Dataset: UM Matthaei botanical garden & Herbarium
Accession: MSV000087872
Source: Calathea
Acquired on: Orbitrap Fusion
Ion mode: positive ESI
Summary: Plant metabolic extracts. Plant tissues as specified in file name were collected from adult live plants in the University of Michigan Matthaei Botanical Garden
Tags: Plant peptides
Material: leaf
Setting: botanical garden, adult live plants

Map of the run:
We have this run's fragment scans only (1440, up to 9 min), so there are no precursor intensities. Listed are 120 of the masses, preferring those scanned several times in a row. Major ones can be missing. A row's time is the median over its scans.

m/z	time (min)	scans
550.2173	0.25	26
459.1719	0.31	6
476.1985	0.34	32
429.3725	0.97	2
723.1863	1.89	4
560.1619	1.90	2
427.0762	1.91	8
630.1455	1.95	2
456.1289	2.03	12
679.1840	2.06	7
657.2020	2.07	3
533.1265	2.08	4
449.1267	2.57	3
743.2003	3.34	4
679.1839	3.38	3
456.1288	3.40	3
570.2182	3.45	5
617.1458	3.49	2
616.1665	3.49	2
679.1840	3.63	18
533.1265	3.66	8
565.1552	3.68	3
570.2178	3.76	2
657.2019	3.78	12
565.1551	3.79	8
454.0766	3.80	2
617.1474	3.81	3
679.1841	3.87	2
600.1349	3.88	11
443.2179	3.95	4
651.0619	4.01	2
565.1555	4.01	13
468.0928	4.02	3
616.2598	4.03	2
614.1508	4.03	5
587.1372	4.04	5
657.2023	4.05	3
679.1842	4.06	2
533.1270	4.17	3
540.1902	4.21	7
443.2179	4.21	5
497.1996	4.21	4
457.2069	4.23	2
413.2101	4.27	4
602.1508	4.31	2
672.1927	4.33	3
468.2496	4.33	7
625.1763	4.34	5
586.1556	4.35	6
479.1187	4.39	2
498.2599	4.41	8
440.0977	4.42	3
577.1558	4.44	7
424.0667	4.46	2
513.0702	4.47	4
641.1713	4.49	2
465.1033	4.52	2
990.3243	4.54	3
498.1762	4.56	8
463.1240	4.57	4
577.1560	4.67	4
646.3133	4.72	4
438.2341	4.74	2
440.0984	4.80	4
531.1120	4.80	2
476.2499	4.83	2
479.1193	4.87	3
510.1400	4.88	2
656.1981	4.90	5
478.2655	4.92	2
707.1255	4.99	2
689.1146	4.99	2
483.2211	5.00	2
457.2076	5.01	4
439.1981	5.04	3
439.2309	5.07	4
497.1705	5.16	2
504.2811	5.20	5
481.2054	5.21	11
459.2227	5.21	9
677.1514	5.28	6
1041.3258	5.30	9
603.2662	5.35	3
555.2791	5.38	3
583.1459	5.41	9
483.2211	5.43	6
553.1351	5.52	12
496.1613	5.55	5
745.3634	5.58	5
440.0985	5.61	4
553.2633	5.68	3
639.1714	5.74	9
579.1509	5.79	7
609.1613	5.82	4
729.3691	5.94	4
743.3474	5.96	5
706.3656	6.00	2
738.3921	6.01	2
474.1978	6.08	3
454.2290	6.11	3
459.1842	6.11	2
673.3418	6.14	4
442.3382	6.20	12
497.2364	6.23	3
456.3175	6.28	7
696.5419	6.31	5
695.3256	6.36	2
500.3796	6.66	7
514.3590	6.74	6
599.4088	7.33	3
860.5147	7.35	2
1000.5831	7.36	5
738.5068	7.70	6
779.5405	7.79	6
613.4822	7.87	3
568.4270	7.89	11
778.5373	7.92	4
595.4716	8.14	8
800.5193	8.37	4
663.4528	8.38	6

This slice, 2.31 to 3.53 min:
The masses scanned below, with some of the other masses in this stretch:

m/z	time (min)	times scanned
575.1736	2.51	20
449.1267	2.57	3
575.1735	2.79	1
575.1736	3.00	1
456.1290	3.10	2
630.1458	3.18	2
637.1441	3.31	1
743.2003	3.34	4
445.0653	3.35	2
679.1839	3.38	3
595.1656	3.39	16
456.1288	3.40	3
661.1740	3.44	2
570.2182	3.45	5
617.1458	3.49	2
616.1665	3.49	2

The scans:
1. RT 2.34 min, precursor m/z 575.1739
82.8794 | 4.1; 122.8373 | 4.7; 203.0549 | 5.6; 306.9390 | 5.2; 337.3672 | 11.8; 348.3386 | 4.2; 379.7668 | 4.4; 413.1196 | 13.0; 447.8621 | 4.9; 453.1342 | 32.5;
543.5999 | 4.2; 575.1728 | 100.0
Best ion formula, uncertain: C26H32NaO13+. This scan alone may not settle the call.

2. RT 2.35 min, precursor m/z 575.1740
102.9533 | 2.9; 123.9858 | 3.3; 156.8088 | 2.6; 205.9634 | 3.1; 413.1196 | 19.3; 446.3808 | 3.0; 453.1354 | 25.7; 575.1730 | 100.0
Best ion formula, uncertain: C26H32NaO13+. Confidence 0.71.
Annotated peaks: 575.1730 C26H32NaO13+ precursor; 453.1354 C19H26NaO11+; 413.1196 C20H22NaO8+

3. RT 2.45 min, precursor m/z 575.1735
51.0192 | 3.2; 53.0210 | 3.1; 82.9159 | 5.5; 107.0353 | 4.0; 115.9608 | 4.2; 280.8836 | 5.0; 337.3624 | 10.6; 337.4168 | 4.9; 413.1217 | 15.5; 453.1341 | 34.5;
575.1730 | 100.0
Best ion formula, uncertain: C26H32NaO13+. This scan alone may not settle the call.

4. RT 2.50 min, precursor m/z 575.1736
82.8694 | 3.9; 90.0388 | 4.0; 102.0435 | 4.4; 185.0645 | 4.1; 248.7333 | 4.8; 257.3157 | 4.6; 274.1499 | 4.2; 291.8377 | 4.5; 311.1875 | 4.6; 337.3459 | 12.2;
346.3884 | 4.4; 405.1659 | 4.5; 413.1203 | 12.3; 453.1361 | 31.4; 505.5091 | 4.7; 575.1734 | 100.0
Best ion formula, uncertain: C26H32NaO13+. Confidence 0.83.
Annotated peaks: 575.1734 C26H32NaO13+ precursor; 453.1361 C19H26NaO11+; 413.1203 C20H22NaO8+; 405.1659 C23H26NaO5+; 311.1875 C17H27O5+

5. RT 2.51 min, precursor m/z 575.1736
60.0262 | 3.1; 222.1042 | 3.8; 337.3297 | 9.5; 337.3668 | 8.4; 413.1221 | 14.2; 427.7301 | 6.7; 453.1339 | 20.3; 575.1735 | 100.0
Ion C26H32NaO13+, likely [M+Na]+ of C26H32O13; structure open.

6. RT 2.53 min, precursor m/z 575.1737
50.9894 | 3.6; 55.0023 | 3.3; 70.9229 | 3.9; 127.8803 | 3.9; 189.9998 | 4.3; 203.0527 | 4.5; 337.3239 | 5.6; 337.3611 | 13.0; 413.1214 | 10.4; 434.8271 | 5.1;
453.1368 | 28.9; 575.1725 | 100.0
Best ion formula, uncertain: C26H32NaO13+. Confidence 0.86.
Annotated peaks: 575.1725 C26H32NaO13+ precursor; 453.1368 C19H26NaO11+; 413.1214 C20H22NaO8+; 203.0527 C6H12NaO6+

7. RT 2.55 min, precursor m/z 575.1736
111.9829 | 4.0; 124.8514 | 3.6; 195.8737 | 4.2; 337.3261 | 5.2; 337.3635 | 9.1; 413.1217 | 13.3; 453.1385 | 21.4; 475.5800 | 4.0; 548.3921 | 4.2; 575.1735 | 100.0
Best ion formula, uncertain: C26H32NaO13+. This scan alone may not settle the call. Confidence 0.82.
Annotated peaks: 575.1735 C26H32NaO13+ precursor; 413.1217 C20H22NaO8+

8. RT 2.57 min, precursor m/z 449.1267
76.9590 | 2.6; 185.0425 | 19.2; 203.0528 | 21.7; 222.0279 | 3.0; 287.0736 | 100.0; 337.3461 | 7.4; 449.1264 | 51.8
Tentatively CC(=O)OCC1OC(OC2(CO)OC(CO)C(O)C2O)C(O)C(O)C1OC(C)=O or a related isomer (C16H26O13, [M+Na]+). Confidence 0.50. Class: Organooxygen compounds.
Annotated peaks: 449.1264 C16H26NaO13+ precursor; 287.0736 C10H16NaO8+; 203.0528 C6H12NaO6+; 185.0425 C6H10NaO5+

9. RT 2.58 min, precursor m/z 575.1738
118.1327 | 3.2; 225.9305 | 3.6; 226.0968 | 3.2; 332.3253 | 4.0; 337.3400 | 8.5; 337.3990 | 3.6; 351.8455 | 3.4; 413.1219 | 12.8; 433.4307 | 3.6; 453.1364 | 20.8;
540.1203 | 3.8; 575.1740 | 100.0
Best ion formula, uncertain: C26H32NaO13+. Confidence 0.84.
Annotated peaks: 575.1740 C26H32NaO13+ precursor; 453.1364 C19H26NaO11+; 413.1219 C20H22NaO8+; 226.0968 C13H15NaO2+•

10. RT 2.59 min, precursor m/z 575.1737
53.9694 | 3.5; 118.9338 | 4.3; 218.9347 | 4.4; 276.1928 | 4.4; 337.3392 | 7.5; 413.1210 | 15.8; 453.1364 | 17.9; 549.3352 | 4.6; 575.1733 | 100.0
Best ion formula, uncertain: C26H32NaO13+. Confidence 0.85.
Annotated peaks: 575.1733 C26H32NaO13+ precursor; 453.1364 C19H26NaO11+; 413.1210 C20H22NaO8+

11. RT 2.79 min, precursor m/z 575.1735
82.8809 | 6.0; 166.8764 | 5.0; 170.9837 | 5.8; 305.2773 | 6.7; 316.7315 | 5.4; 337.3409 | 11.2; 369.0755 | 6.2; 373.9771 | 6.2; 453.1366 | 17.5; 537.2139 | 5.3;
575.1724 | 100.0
Best ion formula, uncertain: C26H32NaO13+.

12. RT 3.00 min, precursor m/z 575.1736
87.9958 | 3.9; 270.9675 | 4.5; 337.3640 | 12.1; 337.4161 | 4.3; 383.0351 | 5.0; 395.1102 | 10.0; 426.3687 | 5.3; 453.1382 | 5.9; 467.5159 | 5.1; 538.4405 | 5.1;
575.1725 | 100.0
Best ion formula, uncertain: C26H32NaO13+.

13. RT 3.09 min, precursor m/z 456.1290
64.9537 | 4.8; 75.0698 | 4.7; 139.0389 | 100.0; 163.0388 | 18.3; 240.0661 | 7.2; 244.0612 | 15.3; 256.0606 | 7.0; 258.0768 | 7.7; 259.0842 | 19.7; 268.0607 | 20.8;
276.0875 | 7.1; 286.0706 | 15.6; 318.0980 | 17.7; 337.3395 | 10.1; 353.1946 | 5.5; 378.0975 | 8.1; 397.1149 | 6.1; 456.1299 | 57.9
Best ion formula, uncertain: C23H22NO9+. Confidence 0.66.
Annotated peaks: 456.1299 C23H22NO9+ precursor; 378.0975 C21H16NO6+ loss of C2H6O3; 318.0980 C16H16NO6+; 286.0706 C15H12NO5+; 276.0875 C14H14NO5+; 268.0607 C15H10NO4+; 259.0842 C14H13NO4+•; 258.0768 C14H12NO4+; 256.0606 C14H10NO4+; 244.0612 C13H10NO4+; 240.0661 C14H10NO3+; 163.0388 C9H7O3+; 139.0389 C7H7O3+

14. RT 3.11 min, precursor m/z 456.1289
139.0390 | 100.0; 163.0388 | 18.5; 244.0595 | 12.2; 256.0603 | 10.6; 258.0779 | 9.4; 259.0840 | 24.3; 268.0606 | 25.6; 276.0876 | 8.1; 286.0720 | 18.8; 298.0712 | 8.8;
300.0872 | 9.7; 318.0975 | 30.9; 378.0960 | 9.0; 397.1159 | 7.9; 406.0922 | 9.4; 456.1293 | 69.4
Best ion formula, uncertain: C23H22NO9+. Confidence 0.66.
Annotated peaks: 456.1293 C23H22NO9+ precursor; 406.0922 C22H16NO7+; 378.0960 C21H16NO6+ loss of C2H6O3; 318.0975 C16H16NO6+; 300.0872 C16H14NO5+; 298.0712 C16H12NO5+; 286.0720 C15H12NO5+; 276.0876 C14H14NO5+; 268.0606 C15H10NO4+; 259.0840 C14H13NO4+•; 258.0779 C14H12NO4+; 256.0603 C14H10NO4+; 244.0595 C13H10NO4+; 163.0388 C9H7O3+; 139.0390 C7H7O3+

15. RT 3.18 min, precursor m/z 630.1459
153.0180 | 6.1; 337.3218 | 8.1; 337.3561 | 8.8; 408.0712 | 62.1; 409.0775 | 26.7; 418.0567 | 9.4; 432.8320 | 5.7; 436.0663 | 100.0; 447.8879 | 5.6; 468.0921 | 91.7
Tentative formulas, best first: C29H28NO15+, score 0.65. If right, neutral C29H24O15, [M+NH4]+. If C29H28NO15+: fragments: 468.0921 C23H18NO10+, 436.0663 C22H14NO9+, 418.0567 C22H12NO8+, 408.0712 C21H14NO8+, 153.0180 C7H5O4+. Losses from the precursor: C6H10O5 to 468.0921.

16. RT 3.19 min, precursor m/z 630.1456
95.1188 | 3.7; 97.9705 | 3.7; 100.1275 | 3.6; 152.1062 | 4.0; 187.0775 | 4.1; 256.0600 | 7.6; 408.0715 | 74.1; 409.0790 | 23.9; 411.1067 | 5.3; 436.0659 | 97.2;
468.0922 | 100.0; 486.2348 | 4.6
Tentative formulas, best first: C29H28NO15+, score 0.74. If right, neutral C29H24O15, [M+NH4]+. If C29H28NO15+: peaks explained: 468.0922 C23H18NO10+, 436.0659 C22H14NO9+, 411.1067 C22H19O8+, 409.0790 C18H17O11+, 408.0715 C21H14NO8+, 256.0600 C14H10NO4+, 152.1062 C9H14NO+. Losses from the precursor: C6H10O5 to 468.0922.

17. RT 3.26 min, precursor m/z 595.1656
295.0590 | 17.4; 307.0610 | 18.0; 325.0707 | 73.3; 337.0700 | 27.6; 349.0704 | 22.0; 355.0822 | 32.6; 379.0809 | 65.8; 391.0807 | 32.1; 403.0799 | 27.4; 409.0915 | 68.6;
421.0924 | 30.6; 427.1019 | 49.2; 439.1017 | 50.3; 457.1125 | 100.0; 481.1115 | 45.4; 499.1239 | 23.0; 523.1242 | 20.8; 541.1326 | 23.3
C27H30O15, seen as [M+H]+. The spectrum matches Vicenin 2, O=c1cc(-c2ccc(O)cc2)oc2c(C3OC(CO)C(O)C(O)C3O)c(O)c(C3OC(CO)C(O)C(O)C3O)c(O)c12 (MSI level 2). Class: Phenylpropanoids and polyketides > Flavonoids.
Annotated peaks: 541.1326 C27H25O12+ loss of 3 H2O; 523.1242 C27H23O11+; 499.1239 C25H23O11+; 481.1115 C25H21O10+; 457.1125 C23H21O10+; 427.1019 C22H19O9+; 355.0822 C19H15O7+; 337.0700 C19H13O6+; 325.0707 C18H13O6+; 307.0610 C18H11O5+; 295.0590 C17H11O5+

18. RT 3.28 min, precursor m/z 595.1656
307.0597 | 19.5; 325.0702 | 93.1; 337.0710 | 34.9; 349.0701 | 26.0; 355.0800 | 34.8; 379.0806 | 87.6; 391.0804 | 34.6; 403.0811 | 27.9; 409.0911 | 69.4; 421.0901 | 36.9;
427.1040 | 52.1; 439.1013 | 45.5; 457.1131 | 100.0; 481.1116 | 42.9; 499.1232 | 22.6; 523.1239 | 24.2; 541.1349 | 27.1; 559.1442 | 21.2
[M+H]+ of Vicenin 2 (C27H30O15); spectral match. O=c1cc(-c2ccc(O)cc2)oc2c(C3OC(CO)C(O)C(O)C3O)c(O)c(C3OC(CO)C(O)C(O)C3O)c(O)c12. Compound class: Phenylpropanoids and polyketides > Flavonoids.
Annotated peaks: 559.1442 C27H27O13+ loss of 2 H2O; 541.1349 C27H25O12+ loss of 3 H2O; 523.1239 C27H23O11+; 499.1232 C25H23O11+; 481.1116 C25H21O10+; 457.1131 C23H21O10+; 427.1040 C22H19O9+; 355.0800 C19H15O7+; 337.0710 C19H13O6+; 325.0702 C18H13O6+; 307.0597 C18H11O5+

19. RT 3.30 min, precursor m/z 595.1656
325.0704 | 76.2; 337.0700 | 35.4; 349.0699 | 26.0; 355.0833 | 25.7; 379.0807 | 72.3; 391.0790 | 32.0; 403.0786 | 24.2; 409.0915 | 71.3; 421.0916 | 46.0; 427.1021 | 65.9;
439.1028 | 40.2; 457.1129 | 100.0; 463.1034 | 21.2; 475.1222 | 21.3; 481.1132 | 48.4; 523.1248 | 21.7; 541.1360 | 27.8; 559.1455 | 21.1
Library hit: Vicenin 2; C27H30O15; [M+H]+; O=c1cc(-c2ccc(O)cc2)oc2c(C3OC(CO)C(O)C(O)C3O)c(O)c(C3OC(CO)C(O)C(O)C3O)c(O)c12. Compound class: Phenylpropanoids and polyketides / Flavonoids.
Annotated peaks: 559.1455 C27H27O13+ loss of 2 H2O; 541.1360 C27H25O12+ loss of 3 H2O; 523.1248 C27H23O11+; 481.1132 C25H21O10+; 463.1034 C25H19O9+; 457.1129 C23H21O10+; 427.1021 C22H19O9+; 355.0833 C19H15O7+; 337.0700 C19H13O6+; 325.0704 C18H13O6+

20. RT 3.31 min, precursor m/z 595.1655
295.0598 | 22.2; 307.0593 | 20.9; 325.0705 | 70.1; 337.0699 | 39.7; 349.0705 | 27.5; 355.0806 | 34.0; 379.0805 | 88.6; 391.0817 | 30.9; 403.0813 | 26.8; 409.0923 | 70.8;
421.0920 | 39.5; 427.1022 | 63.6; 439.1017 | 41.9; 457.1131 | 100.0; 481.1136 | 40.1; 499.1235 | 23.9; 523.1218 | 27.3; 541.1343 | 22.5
C27H30O15, seen as [M+H]+. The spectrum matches Vicenin 2, O=c1cc(-c2ccc(O)cc2)oc2c(C3OC(CO)C(O)C(O)C3O)c(O)c(C3OC(CO)C(O)C(O)C3O)c(O)c12 (MSI level 2). Belongs to Phenylpropanoids and polyketides / Flavonoids.
Annotated peaks: 541.1343 C27H25O12+ loss of 3 H2O; 523.1218 C27H23O11+; 499.1235 C25H23O11+; 481.1136 C25H21O10+; 457.1131 C23H21O10+; 427.1022 C22H19O9+; 355.0806 C19H15O7+; 337.0699 C19H13O6+; 325.0705 C18H13O6+; 307.0593 C18H11O5+; 295.0598 C17H11O5+

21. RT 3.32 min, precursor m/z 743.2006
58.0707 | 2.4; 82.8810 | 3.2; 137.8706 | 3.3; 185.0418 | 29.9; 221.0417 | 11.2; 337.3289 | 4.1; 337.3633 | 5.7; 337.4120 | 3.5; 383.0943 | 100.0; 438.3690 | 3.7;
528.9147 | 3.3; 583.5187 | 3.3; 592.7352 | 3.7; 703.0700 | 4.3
Ion formula C32H39O20+; adduct and structure open. This scan alone may not settle the call.

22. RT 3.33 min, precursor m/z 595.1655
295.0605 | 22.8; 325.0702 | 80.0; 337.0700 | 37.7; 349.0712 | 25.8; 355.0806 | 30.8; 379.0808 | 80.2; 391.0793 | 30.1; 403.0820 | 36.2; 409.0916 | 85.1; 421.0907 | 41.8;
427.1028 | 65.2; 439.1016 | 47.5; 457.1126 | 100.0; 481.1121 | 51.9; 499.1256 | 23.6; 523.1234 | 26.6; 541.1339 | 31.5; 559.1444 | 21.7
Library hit: Vicenin 2; C27H30O15; [M+H]+; O=c1cc(-c2ccc(O)cc2)oc2c(C3OC(CO)C(O)C(O)C3O)c(O)c(C3OC(CO)C(O)C(O)C3O)c(O)c12. Class: Flavonoids.
Annotated peaks: 559.1444 C27H27O13+ loss of 2 H2O; 541.1339 C27H25O12+ loss of 3 H2O; 523.1234 C27H23O11+; 499.1256 C25H23O11+; 481.1121 C25H21O10+; 457.1126 C23H21O10+; 427.1028 C22H19O9+; 355.0806 C19H15O7+; 337.0700 C19H13O6+; 325.0702 C18H13O6+; 295.0605 C17H11O5+

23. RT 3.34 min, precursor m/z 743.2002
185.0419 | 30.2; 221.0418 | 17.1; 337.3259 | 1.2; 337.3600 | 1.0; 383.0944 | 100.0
Best ion formula, uncertain: C30H40NaO20+. Confidence 0.90.
Annotated peaks: 383.0944 C15H20NaO10+; 221.0418 C9H10NaO5+; 185.0419 C6H10NaO5+

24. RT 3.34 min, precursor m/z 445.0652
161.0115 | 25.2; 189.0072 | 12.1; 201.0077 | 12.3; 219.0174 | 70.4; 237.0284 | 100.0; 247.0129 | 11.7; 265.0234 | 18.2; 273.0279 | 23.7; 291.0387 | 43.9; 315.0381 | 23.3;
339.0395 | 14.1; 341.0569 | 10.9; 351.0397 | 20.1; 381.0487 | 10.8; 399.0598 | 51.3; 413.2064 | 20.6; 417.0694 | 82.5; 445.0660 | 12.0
Reads as metal adduct ion. Confidence 0.63.

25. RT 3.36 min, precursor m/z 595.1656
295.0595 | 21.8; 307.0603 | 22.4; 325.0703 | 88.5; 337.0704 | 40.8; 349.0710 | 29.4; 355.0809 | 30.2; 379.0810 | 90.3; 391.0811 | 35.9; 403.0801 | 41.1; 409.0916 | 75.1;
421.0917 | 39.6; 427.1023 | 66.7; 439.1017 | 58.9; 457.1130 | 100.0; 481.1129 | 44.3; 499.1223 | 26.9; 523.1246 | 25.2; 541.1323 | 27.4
C27H30O15, seen as [M+H]+. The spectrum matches Vicenin 2, Oc1c(C2OC(CO)C(O)C(O)C2O)c(O)c(C2OC(CO)C(O)C(O)C2O)c2oc(-c3ccc(O)cc3)cc(=O)c12 (MSI level 2). Class: Flavonoids.
Annotated peaks: 541.1323 C27H25O12+ loss of 3 H2O; 523.1246 C27H23O11+; 499.1223 C25H23O11+; 481.1129 C25H21O10+; 457.1130 C23H21O10+; 427.1023 C22H19O9+; 355.0809 C19H15O7+; 337.0704 C19H13O6+; 325.0703 C18H13O6+; 307.0603 C18H11O5+; 295.0595 C17H11O5+

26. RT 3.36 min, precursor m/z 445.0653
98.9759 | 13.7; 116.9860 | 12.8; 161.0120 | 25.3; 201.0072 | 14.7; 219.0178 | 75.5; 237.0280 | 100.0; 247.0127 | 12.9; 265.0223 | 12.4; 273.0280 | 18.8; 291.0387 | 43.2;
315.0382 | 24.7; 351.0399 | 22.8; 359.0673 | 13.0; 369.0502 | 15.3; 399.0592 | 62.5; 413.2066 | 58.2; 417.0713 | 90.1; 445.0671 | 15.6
Reads as metal adduct ion. Confidence 0.63.

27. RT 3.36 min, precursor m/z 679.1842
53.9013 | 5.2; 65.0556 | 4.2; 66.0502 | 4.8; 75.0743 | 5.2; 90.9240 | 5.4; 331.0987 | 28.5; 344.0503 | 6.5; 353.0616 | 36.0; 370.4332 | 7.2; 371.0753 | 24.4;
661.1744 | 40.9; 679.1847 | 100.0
Ion C29H36NaO17+, likely [M+Na]+ of C29H36O17; structure open. Confidence 0.96.
Annotated peaks: 679.1847 C29H36NaO17+ precursor; 661.1744 C29H34NaO16+ loss of H2O; 344.0503 C15H13NaO8+•

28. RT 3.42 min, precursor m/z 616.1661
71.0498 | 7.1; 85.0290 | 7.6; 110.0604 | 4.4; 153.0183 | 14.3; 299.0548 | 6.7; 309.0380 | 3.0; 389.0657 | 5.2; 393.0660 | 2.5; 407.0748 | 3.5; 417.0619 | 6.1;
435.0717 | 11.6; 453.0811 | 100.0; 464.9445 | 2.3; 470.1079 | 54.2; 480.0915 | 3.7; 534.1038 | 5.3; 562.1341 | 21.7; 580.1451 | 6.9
Best ion formula, uncertain: C29H30NO14+. Confidence 0.75.
Annotated peaks: 580.1451 C29H26NO12+ loss of 2 H2O; 562.1341 C29H24NO11+ loss of 3 H2O; 534.1038 C27H20NO11+; 470.1079 C23H20NO10+; 453.0811 C23H17O10+; 435.0717 C23H15O9+; 389.0657 C22H13O7+; 299.0548 C16H11O6+; 153.0183 C7H5O4+; 110.0604 C6H8NO+; 85.0290 C4H5O2+; 71.0498 C4H7O+

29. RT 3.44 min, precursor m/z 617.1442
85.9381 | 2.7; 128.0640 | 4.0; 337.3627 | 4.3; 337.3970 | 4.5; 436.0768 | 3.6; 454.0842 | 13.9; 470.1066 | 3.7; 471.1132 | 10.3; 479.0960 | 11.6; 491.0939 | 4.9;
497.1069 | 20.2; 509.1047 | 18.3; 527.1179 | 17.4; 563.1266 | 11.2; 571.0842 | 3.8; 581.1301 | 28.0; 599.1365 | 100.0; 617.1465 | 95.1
[M+Na]+ of C27H30O15, probably Vicenin 2, O=c1cc(-c2ccc(O)cc2)oc2c(C3OC(CO)C(O)C(O)C3O)c(O)c(C3OC(CO)C(O)C(O)C3O)c(O)c12. Confidence 0.80. Class: Flavonoids.
Ranked candidates for C27H30O15 [M+Na]+: Vicenin 2, O=c1cc(-c2ccc(O)cc2)oc2c(C3OC(CO)C(O)C(O)C3O)c(O)c(C3OC(CO)C(O)C(O)C3O)c(O)c12 0.80; O=c1c(-c2ccc(O)cc2)coc2c(C3OC(CO)C(O)C(O)C3O)c(O)c(C3OC(CO)C(O)C(O)C3O)c(O)c12 0.04; not listed 0.16
Annotated peaks: 617.1465 C27H30NaO15+ precursor; 599.1365 C27H28NaO14+ loss of H2O; 509.1047 C24H22NaO11+

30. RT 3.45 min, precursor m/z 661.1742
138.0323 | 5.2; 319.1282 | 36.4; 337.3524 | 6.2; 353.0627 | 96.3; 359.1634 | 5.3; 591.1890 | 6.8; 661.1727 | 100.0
Ion formula C29H34NaO16+; adduct and structure open. Confidence 0.92.
Ranked candidates for C29H34O16 [M+Na]+: tricin 7-O-neohesperidoside, COc1cc(-c2cc(=O)c3c(O)cc(OC4OC(CO)C(O)C(O)C4OC4OC(C)C(O)C(O)C4O)cc3o2)cc(OC)c1O 0.17; COc1cc(-c2cc(=O)c3c(O)cc(OC4OC(CO)C(OC5OC(C)C(O)C(O)C5O)C(O)C4O)cc3o2)cc(OC)c1O 0.07; Tricin 7-rutinoside, COc1cc(-c2cc(=O)c3c(O)cc(OC4OC(COC5OC(C)C(O)C(O)C5O)C(O)C(O)C4O)cc3o2)cc(OC)c1O 0.06; COc1c(O)ccc(-c2cc(=O)c3c(O)cc(OC4OC(CO)C(O)C(O)C4OC4OC(C)C(O)C(O)C4O)cc3o2)c1OC 0.04; not listed 0.66
Annotated peaks: 661.1727 C29H34NaO16+ precursor; 353.0627 C17H14NaO7+

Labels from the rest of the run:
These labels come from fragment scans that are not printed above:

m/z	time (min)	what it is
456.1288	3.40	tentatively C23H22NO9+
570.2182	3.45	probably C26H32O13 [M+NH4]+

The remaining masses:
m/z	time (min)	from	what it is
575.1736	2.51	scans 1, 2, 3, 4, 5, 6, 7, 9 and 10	probably C26H32O13 [M+Na]+
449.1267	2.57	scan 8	tentatively CC(=O)OCC1OC(OC2(CO)OC(CO)C(O)C2O)C(O)C(O)C1OC(C)=O or an isomer, C16H26O13 [M+Na]+
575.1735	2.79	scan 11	tentatively C26H32NaO13+
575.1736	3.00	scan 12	tentatively C26H32NaO13+
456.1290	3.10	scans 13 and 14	tentatively C23H22NO9+
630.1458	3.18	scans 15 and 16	unassigned
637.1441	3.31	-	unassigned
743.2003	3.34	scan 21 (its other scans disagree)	probably C32H39O20+
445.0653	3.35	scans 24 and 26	probably a metal adduct ion
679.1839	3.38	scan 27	probably C29H36O17 [M+Na]+
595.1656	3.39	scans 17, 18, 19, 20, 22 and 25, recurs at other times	putatively Vicenin 2, C27H30O15 [M+H]+ (perhaps background, or a peak's tail)
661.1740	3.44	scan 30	C29H34NaO16+
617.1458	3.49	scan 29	likely Vicenin 2, C27H30O15 [M+Na]+
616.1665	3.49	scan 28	tentatively C29H30NO14+